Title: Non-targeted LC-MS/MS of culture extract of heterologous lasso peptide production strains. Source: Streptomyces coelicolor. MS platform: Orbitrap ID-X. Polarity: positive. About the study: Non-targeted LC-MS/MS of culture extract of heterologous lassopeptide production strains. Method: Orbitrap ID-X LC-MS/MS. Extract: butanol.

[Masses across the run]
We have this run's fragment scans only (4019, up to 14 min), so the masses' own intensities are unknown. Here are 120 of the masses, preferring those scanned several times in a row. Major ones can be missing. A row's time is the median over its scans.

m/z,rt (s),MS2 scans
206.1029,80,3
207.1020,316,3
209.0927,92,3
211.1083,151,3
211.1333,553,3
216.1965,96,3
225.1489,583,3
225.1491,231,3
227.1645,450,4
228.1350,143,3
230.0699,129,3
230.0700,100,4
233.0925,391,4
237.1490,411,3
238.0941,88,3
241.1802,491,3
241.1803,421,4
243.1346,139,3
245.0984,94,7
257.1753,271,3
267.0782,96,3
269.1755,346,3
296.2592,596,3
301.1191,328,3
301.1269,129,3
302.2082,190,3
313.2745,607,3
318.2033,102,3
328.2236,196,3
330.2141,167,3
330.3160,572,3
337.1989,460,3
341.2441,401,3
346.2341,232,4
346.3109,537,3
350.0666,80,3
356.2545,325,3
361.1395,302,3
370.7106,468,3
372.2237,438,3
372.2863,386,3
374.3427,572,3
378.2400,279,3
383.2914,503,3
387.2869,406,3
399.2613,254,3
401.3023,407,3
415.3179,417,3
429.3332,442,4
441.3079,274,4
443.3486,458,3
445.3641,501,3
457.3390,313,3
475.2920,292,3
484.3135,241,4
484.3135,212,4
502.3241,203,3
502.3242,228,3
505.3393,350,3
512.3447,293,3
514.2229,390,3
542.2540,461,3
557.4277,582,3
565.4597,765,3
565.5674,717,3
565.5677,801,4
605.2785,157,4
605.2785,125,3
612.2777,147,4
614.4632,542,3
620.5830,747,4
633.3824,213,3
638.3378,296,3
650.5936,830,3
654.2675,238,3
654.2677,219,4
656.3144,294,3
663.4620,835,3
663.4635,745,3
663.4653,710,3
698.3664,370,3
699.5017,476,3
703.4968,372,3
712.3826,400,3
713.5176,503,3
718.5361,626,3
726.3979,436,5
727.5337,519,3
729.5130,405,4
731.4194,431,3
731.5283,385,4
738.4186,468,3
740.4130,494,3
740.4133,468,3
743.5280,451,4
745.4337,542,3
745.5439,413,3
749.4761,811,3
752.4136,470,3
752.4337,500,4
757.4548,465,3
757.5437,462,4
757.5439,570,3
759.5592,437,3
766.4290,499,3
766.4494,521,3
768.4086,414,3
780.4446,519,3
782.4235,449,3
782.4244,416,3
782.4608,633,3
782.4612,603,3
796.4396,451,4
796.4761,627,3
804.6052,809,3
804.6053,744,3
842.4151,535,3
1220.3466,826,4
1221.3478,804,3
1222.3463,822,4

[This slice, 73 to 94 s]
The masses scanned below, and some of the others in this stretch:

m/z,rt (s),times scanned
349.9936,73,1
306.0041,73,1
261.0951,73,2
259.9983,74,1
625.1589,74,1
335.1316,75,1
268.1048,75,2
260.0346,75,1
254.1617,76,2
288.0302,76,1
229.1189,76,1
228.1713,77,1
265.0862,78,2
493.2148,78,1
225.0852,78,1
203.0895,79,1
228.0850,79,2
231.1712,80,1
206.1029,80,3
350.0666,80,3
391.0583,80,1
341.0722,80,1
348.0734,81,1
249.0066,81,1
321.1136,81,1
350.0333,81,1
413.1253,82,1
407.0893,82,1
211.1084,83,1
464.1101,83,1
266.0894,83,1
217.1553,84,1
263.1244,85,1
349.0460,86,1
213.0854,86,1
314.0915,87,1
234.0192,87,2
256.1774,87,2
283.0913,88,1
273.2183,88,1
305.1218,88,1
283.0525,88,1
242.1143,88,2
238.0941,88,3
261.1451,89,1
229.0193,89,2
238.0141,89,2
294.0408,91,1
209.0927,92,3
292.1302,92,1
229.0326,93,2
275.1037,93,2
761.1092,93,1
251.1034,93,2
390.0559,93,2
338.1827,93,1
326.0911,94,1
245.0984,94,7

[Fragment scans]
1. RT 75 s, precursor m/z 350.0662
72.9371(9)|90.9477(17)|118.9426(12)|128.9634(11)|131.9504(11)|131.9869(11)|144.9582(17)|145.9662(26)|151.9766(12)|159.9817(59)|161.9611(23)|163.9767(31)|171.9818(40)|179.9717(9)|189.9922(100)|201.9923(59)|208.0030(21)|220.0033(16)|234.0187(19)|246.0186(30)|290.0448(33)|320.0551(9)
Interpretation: Likely inorganic or metal-containing ion.

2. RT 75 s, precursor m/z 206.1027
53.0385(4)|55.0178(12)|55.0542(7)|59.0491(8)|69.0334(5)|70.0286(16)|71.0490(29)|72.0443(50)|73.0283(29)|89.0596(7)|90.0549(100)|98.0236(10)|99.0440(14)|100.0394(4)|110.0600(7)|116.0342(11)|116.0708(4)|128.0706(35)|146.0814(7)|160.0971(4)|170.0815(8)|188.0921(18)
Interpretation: Level 3: related to the [M+H]+ ion of pantothenic acid, CC(C)(CO)C(O)C(=O)NCCC(=O)O, with -CH2 (-14.0157 Da). Ion C8H16NO5+, neutral C8H15NO5. Likely change: one CH2 fewer (demethylated form or lower homolog). Treat the relationship as a lead only.
Peaks:
  188.0921 C8H14NO4+
  170.0815 C8H12NO3+
  128.0706 C6H10NO2+
  116.0708 C5H10NO2+
  116.0342 C4H6NO3+
  110.0600 C6H8NO+
  100.0394 C4H6NO2+
  99.0440 C5H7O2+
  98.0236 C4H4NO2+
  90.0549 C3H8NO2+
  89.0596 C4H9O2+
  73.0283 C3H5O2+
  72.0443 C3H6NO+
  71.0490 C4H7O+
  70.0286 C3H4NO+
  69.0334 C4H5O+
  59.0491 C3H7O+
  55.0542 C4H7+
  55.0178 C3H3O+
  53.0385 C4H5+

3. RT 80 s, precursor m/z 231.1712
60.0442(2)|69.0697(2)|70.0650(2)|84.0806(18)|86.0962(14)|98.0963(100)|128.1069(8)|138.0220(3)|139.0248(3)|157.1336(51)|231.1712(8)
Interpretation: Likely formula C11H22N2O3 ([M+H]+, ion C11H23N2O3+). Class: Carboxylic acids and derivatives.
Peaks:
  231.1712 precursor
  157.1336 C8H17N2O+
  128.1069 C7H14NO+
  98.0963 C6H12N+
  86.0962 C5H12N+
  84.0806 C5H10N+

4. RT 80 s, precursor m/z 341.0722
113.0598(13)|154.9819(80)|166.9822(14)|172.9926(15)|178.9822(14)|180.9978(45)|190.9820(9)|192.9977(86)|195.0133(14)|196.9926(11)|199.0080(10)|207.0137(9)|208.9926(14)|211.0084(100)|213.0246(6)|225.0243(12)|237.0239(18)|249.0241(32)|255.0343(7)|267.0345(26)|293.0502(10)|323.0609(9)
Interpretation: Level 4: C11H17O12+.
Peaks:
  323.0609 C11H15O11+
  293.0502 C10H13O10+
  267.0345 C8H11O10+
  255.0343 C7H11O10+
  249.0241 C8H9O9+
  237.0239 C7H9O9+
  225.0243 C6H9O9+
  213.0246 C5H9O9+
  211.0084 C5H7O9+
  208.9926 C5H5O9+
  207.0137 C6H7O8+
  195.0133 C5H7O8+
  192.9977 C5H5O8+
  190.9820 C5H3O8+
  180.9978 C4H5O8+
  178.9822 C4H3O8+
  113.0598 C6H9O2+

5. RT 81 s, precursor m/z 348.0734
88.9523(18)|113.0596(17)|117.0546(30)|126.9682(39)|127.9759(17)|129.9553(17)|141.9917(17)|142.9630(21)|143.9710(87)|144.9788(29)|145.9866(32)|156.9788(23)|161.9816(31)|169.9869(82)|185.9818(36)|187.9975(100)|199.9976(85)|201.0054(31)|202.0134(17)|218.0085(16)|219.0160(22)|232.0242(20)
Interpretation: By mass alone: 117.0546 C5H9O3+, 113.0596 C6H9O2+. No confident formula. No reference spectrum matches.

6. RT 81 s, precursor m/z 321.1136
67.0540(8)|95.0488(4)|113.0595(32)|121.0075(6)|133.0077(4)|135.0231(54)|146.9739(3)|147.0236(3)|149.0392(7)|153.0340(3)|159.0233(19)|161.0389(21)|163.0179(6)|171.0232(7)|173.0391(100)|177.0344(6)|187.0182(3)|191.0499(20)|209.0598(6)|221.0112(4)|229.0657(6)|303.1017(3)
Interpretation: Candidate ion formulas, none certain: C20H17O4+ 0.74. If C20H17O4+: assigned product ions: 229.0657 C17H9O+, 209.0598 C14H9O2+, 113.0595 C6H9O2+, 95.0488 C6H7O+, 67.0540 C5H7+. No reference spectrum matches.

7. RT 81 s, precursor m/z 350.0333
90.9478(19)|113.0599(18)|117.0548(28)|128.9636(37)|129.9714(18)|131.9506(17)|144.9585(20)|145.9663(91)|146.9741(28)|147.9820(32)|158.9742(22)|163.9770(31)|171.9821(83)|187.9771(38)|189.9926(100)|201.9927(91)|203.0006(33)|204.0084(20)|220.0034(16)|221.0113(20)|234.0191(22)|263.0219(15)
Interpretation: Level 4: C15H12NO7S+.
Peaks:
  203.0006 C7H7O5S+
  201.9927 C7H6O5S+•
  189.9926 C6H6O5S+•
  187.9771 C6H4O5S+•
  171.9821 C6H4O4S+•
  158.9742 C5H3O4S+
  146.9741 C4H3O4S+
  145.9663 C4H2O4S+•
  144.9585 C4HO4S+
  131.9506 C3O4S+•
  129.9714 C4H2O3S+•
  128.9636 C4HO3S+

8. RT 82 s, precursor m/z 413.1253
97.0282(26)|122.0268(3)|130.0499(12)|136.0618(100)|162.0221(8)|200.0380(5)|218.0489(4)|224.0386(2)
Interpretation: Likely formula C15H20N6O6S ([M+H]+, ion C15H21N6O6S+). Class: 5'-deoxyribonucleosides.
Possible structures for C15H20N6O6S [M+H]+ (probability):
  CC(=O)NC(CSCC1OC(n2cnc3c(N)ncnc32)C(O)C1O)C(=O)O (in silico), p=22%
  other, p=78%
Peaks:
  200.0380 C8H10NO3S+
  162.0221 C5H8NO3S+
  136.0618 C5H6N5+
  130.0499 C5H8NO3+
  97.0282 C5H5O2+

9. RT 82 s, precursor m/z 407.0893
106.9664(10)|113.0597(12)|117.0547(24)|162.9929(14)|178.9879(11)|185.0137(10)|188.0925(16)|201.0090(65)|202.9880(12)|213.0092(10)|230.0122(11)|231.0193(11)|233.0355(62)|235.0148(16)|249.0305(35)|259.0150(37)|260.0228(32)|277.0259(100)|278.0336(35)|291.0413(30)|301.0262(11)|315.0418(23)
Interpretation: Likely iron adduct ion: FeC14H25NO9+.

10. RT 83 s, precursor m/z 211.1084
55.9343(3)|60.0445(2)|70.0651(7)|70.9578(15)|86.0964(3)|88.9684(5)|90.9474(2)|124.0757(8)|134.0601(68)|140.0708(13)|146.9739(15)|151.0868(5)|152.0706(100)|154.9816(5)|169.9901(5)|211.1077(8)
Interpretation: Tentatively CC(=O)NCc1c(CO)cnc(C)c1O (C10H14N2O3, [M+H]+). Class: Pyridines and derivatives.
Possible structures for C10H14N2O3 [M+H]+ (probability):
  CC(=O)NCc1c(CO)cnc(C)c1O, p=61%
  CC(=O)NCc1c(C)cc(C)n(O)c1=O, p=4%
  CC(=O)OCc1cnc(C)c(O)c1CN, p=4%
  other, p=31%
Peaks:
  211.1077 precursor
  152.0706 C8H10NO2+
  151.0868 C8H11N2O+
  140.0708 C7H10NO2+
  134.0601 C8H8NO+
  124.0757 C7H10NO+
  70.0651 C4H8N+

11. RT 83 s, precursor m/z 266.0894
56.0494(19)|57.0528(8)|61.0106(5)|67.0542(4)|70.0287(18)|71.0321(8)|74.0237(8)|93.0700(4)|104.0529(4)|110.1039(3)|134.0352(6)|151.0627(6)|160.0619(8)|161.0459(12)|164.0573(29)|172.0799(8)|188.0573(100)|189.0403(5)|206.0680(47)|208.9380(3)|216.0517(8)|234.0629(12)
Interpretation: Ion formula C9H17N2O5S+; adduct and structure open. What was isolated is the M+1 isotope of that ion.

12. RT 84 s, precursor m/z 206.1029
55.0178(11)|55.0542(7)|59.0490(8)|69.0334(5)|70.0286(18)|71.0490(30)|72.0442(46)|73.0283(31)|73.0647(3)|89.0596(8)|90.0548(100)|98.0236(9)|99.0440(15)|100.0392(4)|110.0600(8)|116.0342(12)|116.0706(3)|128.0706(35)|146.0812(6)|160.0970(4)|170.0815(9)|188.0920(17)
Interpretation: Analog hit: pantothenic acid | CC(C)(CO)C(O)C(=O)NCCC(=O)O | [M+H]+ | delta -14.0157 | -CH2. Formula C8H15NO5, [M+H]+. Most simply one CH2 fewer (demethylated form or lower homolog), position undetermined. The scaffold is a hypothesis.
Peaks:
  188.0920 C8H14NO4+
  170.0815 C8H12NO3+
  128.0706 C6H10NO2+
  116.0706 C5H10NO2+
  116.0342 C4H6NO3+
  110.0600 C6H8NO+
  100.0392 C4H6NO2+
  99.0440 C5H7O2+
  98.0236 C4H4NO2+
  90.0548 C3H8NO2+
  89.0596 C4H9O2+
  73.0647 C4H9O+
  73.0283 C3H5O2+
  72.0442 C3H6NO+
  71.0490 C4H7O+
  70.0286 C3H4NO+
  69.0334 C4H5O+
  59.0490 C3H7O+
  55.0542 C4H7+
  55.0178 C3H3O+

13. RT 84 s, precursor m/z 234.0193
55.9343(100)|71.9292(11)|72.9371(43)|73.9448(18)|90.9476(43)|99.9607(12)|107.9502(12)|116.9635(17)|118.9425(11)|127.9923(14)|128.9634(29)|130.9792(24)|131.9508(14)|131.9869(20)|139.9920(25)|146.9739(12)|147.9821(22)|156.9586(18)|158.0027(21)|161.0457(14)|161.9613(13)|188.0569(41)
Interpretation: Likely inorganic or metal-containing ion.

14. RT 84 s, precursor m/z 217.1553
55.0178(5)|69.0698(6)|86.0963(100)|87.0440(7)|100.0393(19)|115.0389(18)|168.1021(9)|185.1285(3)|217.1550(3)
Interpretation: Likely formula C10H20N2O3 ([M+H]+, ion C10H21N2O3+). Class: Carboxylic acids and derivatives.
Possible structures for C10H20N2O3 [M+H]+ (probability):
  COC(=O)CCC(=O)NCCCCCN (in silico), p=14%
  other, p=86%
Peaks:
  217.1550 precursor
  168.1021 C9H14NO2+
  115.0389 C5H7O3+
  100.0393 C4H6NO2+
  87.0440 C4H7O2+
  86.0963 C5H12N+
  69.0698 C5H9+
  55.0178 C3H3O+

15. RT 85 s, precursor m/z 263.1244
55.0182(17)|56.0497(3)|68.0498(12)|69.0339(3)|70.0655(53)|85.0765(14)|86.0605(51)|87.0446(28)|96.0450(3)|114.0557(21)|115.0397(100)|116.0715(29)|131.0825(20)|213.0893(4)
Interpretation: Likely formula C10H18N2O6 ([M+H]+, ion C10H19N2O6+). Class: Carboxylic acids and derivatives.
Possible structures for C10H18N2O6 [M+H]+ (probability):
  COC(=O)CCC(=O)N(O)CCCC(N)C(=O)O (in silico), p=8%
  NC(CCCN(O)C(=O)CCCC(=O)O)C(=O)O (in silico), p=7%
  other, p=85%
Peaks:
  131.0825 C5H11N2O2+
  116.0715 C5H10NO2+
  115.0397 C5H7O3+
  114.0557 C5H8NO2+
  87.0446 C4H7O2+
  86.0605 C4H8NO+
  85.0765 C4H9N2+
  70.0655 C4H8N+
  68.0498 C4H6N+
  55.0182 C3H3O+

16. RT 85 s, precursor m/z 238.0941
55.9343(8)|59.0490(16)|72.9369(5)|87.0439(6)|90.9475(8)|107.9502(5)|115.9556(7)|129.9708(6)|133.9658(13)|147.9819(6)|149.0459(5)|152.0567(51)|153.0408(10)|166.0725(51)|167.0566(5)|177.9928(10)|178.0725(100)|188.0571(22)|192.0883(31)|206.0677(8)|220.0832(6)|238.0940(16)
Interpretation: Likely formula C9H11N5O3 ([M+H]+, ion C9H12N5O3+).
Peaks:
  238.0940 precursor
  220.0832 C9H10N5O2+
  206.0677 C8H8N5O2+
  192.0883 C8H10N5O+
  188.0571 C8H6N5O+
  178.0725 C7H8N5O+
  167.0566 C6H7N4O2+
  166.0725 C6H8N5O+
  153.0408 C5H5N4O2+
  152.0567 C5H6N5O+
  149.0459 C6H5N4O+
  87.0439 C4H7O2+
  59.0490 C3H7O+

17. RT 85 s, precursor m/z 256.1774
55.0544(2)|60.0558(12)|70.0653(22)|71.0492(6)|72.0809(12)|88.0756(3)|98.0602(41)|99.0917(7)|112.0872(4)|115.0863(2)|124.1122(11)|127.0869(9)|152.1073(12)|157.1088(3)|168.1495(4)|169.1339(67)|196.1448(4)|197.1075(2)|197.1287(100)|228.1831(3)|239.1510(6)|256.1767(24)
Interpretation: Likely formula C11H21N5O2 ([M+H]+, ion C11H22N5O2+). Class: Carboxylic acids and derivatives.
Possible structures for C11H21N5O2 [M+H]+ (probability):
  CC(C)C1NC(=O)C(CCCNC(=N)N)NC1=O (in silico), p=20%
  other, p=80%
Peaks:
  256.1767 precursor
  239.1510 C11H19N4O2+
  197.1287 C10H17N2O2+
  169.1339 C9H17N2O+
  152.1073 C9H14NO+
  127.0869 C6H11N2O+
  124.1122 C8H14N+
  99.0917 C5H11N2+
  98.0602 C5H8NO+
  72.0809 C4H10N+
  71.0492 C4H7O+
  70.0653 C4H8N+

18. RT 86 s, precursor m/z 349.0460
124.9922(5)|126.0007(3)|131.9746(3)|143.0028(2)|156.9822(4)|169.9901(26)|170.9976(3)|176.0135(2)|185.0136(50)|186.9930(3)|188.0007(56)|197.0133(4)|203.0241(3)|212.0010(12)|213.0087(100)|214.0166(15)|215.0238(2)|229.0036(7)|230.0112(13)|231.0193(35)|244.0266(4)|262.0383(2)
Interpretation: Candidate ion formulas, none certain: C10H13N4O8S+ 0.35. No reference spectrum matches.

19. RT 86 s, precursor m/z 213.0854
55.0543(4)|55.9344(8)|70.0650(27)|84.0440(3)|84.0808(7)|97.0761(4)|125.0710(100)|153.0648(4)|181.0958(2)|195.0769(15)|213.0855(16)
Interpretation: By mass alone: 125.0710 C6H9N2O+, 84.0808 C5H10N+, 70.0650 C4H8N+. Candidate ion formulas, none certain: C7H14N2NaO4+ 0.09. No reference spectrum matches.

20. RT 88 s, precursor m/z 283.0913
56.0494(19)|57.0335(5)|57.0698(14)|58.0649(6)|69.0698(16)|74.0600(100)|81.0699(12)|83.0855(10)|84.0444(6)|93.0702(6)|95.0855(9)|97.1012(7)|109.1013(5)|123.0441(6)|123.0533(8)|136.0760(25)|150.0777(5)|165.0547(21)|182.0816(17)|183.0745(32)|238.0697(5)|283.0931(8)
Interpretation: By mass alone: 150.0777 C6H8N5+, 136.0760 C8H10NO+, 123.0441 C7H7O2+, 97.1012 C7H13+, 95.0855 C7H11+, 93.0702 C7H9+, 84.0444 C4H6NO+, 83.0855 C6H11+, 81.0699 C6H9+, 74.0600 C3H8NO+, 69.0698 C5H9+, 58.0649 C3H8N+, 57.0698 C4H9+, 57.0335 C3H5O+, 56.0494 C3H6N+. No confident formula. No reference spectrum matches.

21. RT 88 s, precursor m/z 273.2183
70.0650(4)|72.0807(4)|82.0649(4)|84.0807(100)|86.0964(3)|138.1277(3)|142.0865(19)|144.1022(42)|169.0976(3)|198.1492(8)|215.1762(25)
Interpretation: Ion formula probably C14H29N2O3+. Class: Carboxylic acids and derivatives.
Possible structures for C14H28N2O3 [M+H]+ (probability):
  N(6)-(Octanoyl)lysine, CCCCCCCC(=O)NCCCCC(N)C(=O)O, p=18%
  Lys-C8:0, CCCCCCCC(=O)NC(CCCCN)C(=O)O, p=4%
  other, p=78%
Peaks:
  215.1762 C11H23N2O2+
  198.1492 C11H20NO2+
  144.1022 C7H14NO2+
  142.0865 C7H12NO2+
  84.0807 C5H10N+
  72.0807 C4H10N+
  70.0650 C4H8N+

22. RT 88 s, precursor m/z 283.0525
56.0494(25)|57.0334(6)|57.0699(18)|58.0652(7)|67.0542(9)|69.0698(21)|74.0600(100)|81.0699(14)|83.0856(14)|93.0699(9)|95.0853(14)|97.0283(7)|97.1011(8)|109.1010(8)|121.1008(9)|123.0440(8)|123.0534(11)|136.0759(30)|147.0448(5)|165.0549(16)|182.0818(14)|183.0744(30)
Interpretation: By mass alone: 97.0283 C5H5O2+, 81.0699 C6H9+, 74.0600 C3H8NO+, 69.0698 C5H9+, 67.0542 C5H7+, 58.0652 C3H8N+, 57.0699 C4H9+, 57.0334 C3H5O+, 56.0494 C3H6N+. No confident formula. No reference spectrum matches.

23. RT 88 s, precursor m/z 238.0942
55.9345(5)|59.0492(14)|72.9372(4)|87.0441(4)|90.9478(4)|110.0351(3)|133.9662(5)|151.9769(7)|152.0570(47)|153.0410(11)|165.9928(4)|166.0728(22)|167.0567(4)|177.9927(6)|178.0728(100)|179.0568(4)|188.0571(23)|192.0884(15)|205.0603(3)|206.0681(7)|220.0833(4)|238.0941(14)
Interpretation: Likely formula C9H11N5O3 ([M+H]+, ion C9H12N5O3+).
Peaks:
  238.0941 precursor
  206.0681 C8H8N5O2+
  192.0884 C8H10N5O+
  188.0571 C8H6N5O+
  178.0728 C7H8N5O+
  166.0728 C6H8N5O+
  153.0410 C5H5N4O2+
  152.0570 C5H6N5O+
  87.0441 C4H7O2+
  59.0492 C3H7O+

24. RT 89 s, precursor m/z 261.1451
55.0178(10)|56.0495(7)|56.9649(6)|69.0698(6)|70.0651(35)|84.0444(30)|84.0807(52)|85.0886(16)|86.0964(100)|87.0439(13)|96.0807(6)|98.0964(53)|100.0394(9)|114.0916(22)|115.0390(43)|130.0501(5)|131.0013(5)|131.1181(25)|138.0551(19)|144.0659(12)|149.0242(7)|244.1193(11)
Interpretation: Ion formula C11H21N2O5+; adduct and structure open.
Peaks:
  144.0659 C6H10NO3+
  138.0551 C7H8NO2+
  131.1181 C6H15N2O+
  130.0501 C5H8NO3+
  115.0390 C5H7O3+
  114.0916 C6H12NO+
  100.0394 C4H6NO2+
  98.0964 C6H12N+
  96.0807 C6H10N+
  87.0439 C4H7O2+
  86.0964 C5H12N+
  84.0807 C5H10N+
  84.0444 C4H6NO+
  70.0651 C4H8N+
  69.0698 C5H9+
  56.0495 C3H6N+
  55.0178 C3H3O+

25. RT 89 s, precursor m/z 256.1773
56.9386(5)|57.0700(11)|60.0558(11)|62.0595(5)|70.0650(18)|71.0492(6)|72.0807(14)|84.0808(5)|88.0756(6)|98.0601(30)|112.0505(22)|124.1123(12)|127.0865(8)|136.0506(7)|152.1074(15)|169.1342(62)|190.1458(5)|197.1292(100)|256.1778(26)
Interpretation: Likely formula C11H21N5O2 ([M+H]+, ion C11H22N5O2+). Class: Carboxylic acids and derivatives.
Possible structures for C11H21N5O2 [M+H]+ (probability):
  CC(C)C1NC(=O)C(CCCNC(=N)N)NC1=O (in silico), p=20%
  other, p=80%
Peaks:
  256.1778 precursor
  197.1292 C10H17N2O2+
  169.1342 C9H17N2O+
  152.1074 C9H14NO+
  136.0506 C6H6N3O+
  127.0865 C6H11N2O+
  124.1123 C8H14N+
  112.0505 C4H6N3O+
  98.0601 C5H8NO+
  88.0756 C4H10NO+
  84.0808 C5H10N+
  72.0807 C4H10N+
  71.0492 C4H7O+
  70.0650 C4H8N+
  62.0595 C2H8NO+
  57.0700 C4H9+

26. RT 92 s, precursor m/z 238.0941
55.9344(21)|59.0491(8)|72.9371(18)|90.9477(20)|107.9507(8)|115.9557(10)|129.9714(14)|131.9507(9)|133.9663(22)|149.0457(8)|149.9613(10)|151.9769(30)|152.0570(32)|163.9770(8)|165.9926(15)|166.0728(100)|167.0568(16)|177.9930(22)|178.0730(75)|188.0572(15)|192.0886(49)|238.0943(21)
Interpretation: Likely formula C9H11N5O3 ([M+H]+, ion C9H12N5O3+).
Peaks:
  238.0943 precursor
  192.0886 C8H10N5O+
  188.0572 C8H6N5O+
  178.0730 C7H8N5O+
  167.0568 C6H7N4O2+
  166.0728 C6H8N5O+
  152.0570 C5H6N5O+
  149.0457 C6H5N4O+
  59.0491 C3H7O+

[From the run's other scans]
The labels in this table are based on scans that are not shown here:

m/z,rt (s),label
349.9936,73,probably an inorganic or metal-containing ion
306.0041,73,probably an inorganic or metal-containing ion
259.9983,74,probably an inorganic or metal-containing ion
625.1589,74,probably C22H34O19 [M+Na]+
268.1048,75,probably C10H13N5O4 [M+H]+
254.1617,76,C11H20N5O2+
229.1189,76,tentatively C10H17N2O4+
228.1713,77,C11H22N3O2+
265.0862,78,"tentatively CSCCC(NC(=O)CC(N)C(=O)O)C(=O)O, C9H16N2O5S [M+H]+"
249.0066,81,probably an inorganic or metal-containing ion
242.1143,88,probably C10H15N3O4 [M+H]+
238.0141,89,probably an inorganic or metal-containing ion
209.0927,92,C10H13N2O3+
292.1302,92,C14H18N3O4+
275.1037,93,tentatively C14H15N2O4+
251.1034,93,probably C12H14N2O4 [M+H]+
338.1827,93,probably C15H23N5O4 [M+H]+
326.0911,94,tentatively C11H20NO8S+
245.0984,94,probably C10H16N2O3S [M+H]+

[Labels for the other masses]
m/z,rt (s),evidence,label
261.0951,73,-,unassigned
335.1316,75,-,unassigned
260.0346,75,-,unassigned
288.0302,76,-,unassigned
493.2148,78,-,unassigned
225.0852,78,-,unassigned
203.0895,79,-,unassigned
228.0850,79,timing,probably [M+Na]+ of the molecule that gives 206.1029 (C8H15NO5)
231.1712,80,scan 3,probably C11H22N2O3 [M+H]+
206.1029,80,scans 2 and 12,probably C8H15NO5 [M+H]+
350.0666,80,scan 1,probably an inorganic or metal-containing ion
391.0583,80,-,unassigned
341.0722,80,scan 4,C11H17O12+
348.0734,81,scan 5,unassigned
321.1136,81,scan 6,unassigned
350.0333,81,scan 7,C15H12NO7S+
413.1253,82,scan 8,probably C15H20N6O6S [M+H]+
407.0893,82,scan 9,probably an iron adduct ion
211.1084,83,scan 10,"tentatively CC(=O)NCc1c(CO)cnc(C)c1O, C10H14N2O3 [M+H]+"
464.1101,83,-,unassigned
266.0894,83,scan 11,perhaps an isotope peak of C9H17N2O5S+
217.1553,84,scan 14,probably C10H20N2O3 [M+H]+
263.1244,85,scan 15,probably C10H18N2O6 [M+H]+
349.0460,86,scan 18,unassigned
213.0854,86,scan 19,unassigned
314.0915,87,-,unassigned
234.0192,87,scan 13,probably an inorganic or metal-containing ion
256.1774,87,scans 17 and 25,probably C11H21N5O2 [M+H]+
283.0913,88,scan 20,unassigned
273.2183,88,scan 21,tentatively C14H29N2O3+
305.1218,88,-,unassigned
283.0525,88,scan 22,unassigned
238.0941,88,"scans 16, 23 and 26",probably C9H11N5O3 [M+H]+
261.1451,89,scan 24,C11H21N2O5+
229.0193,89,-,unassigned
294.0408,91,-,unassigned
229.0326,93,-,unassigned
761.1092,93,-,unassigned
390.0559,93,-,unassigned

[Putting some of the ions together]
- At 80 s, 2 masses probably come from one molecule, C8H15NO5: 206.1029 [M+H]+ and 228.0850 [M+Na]+.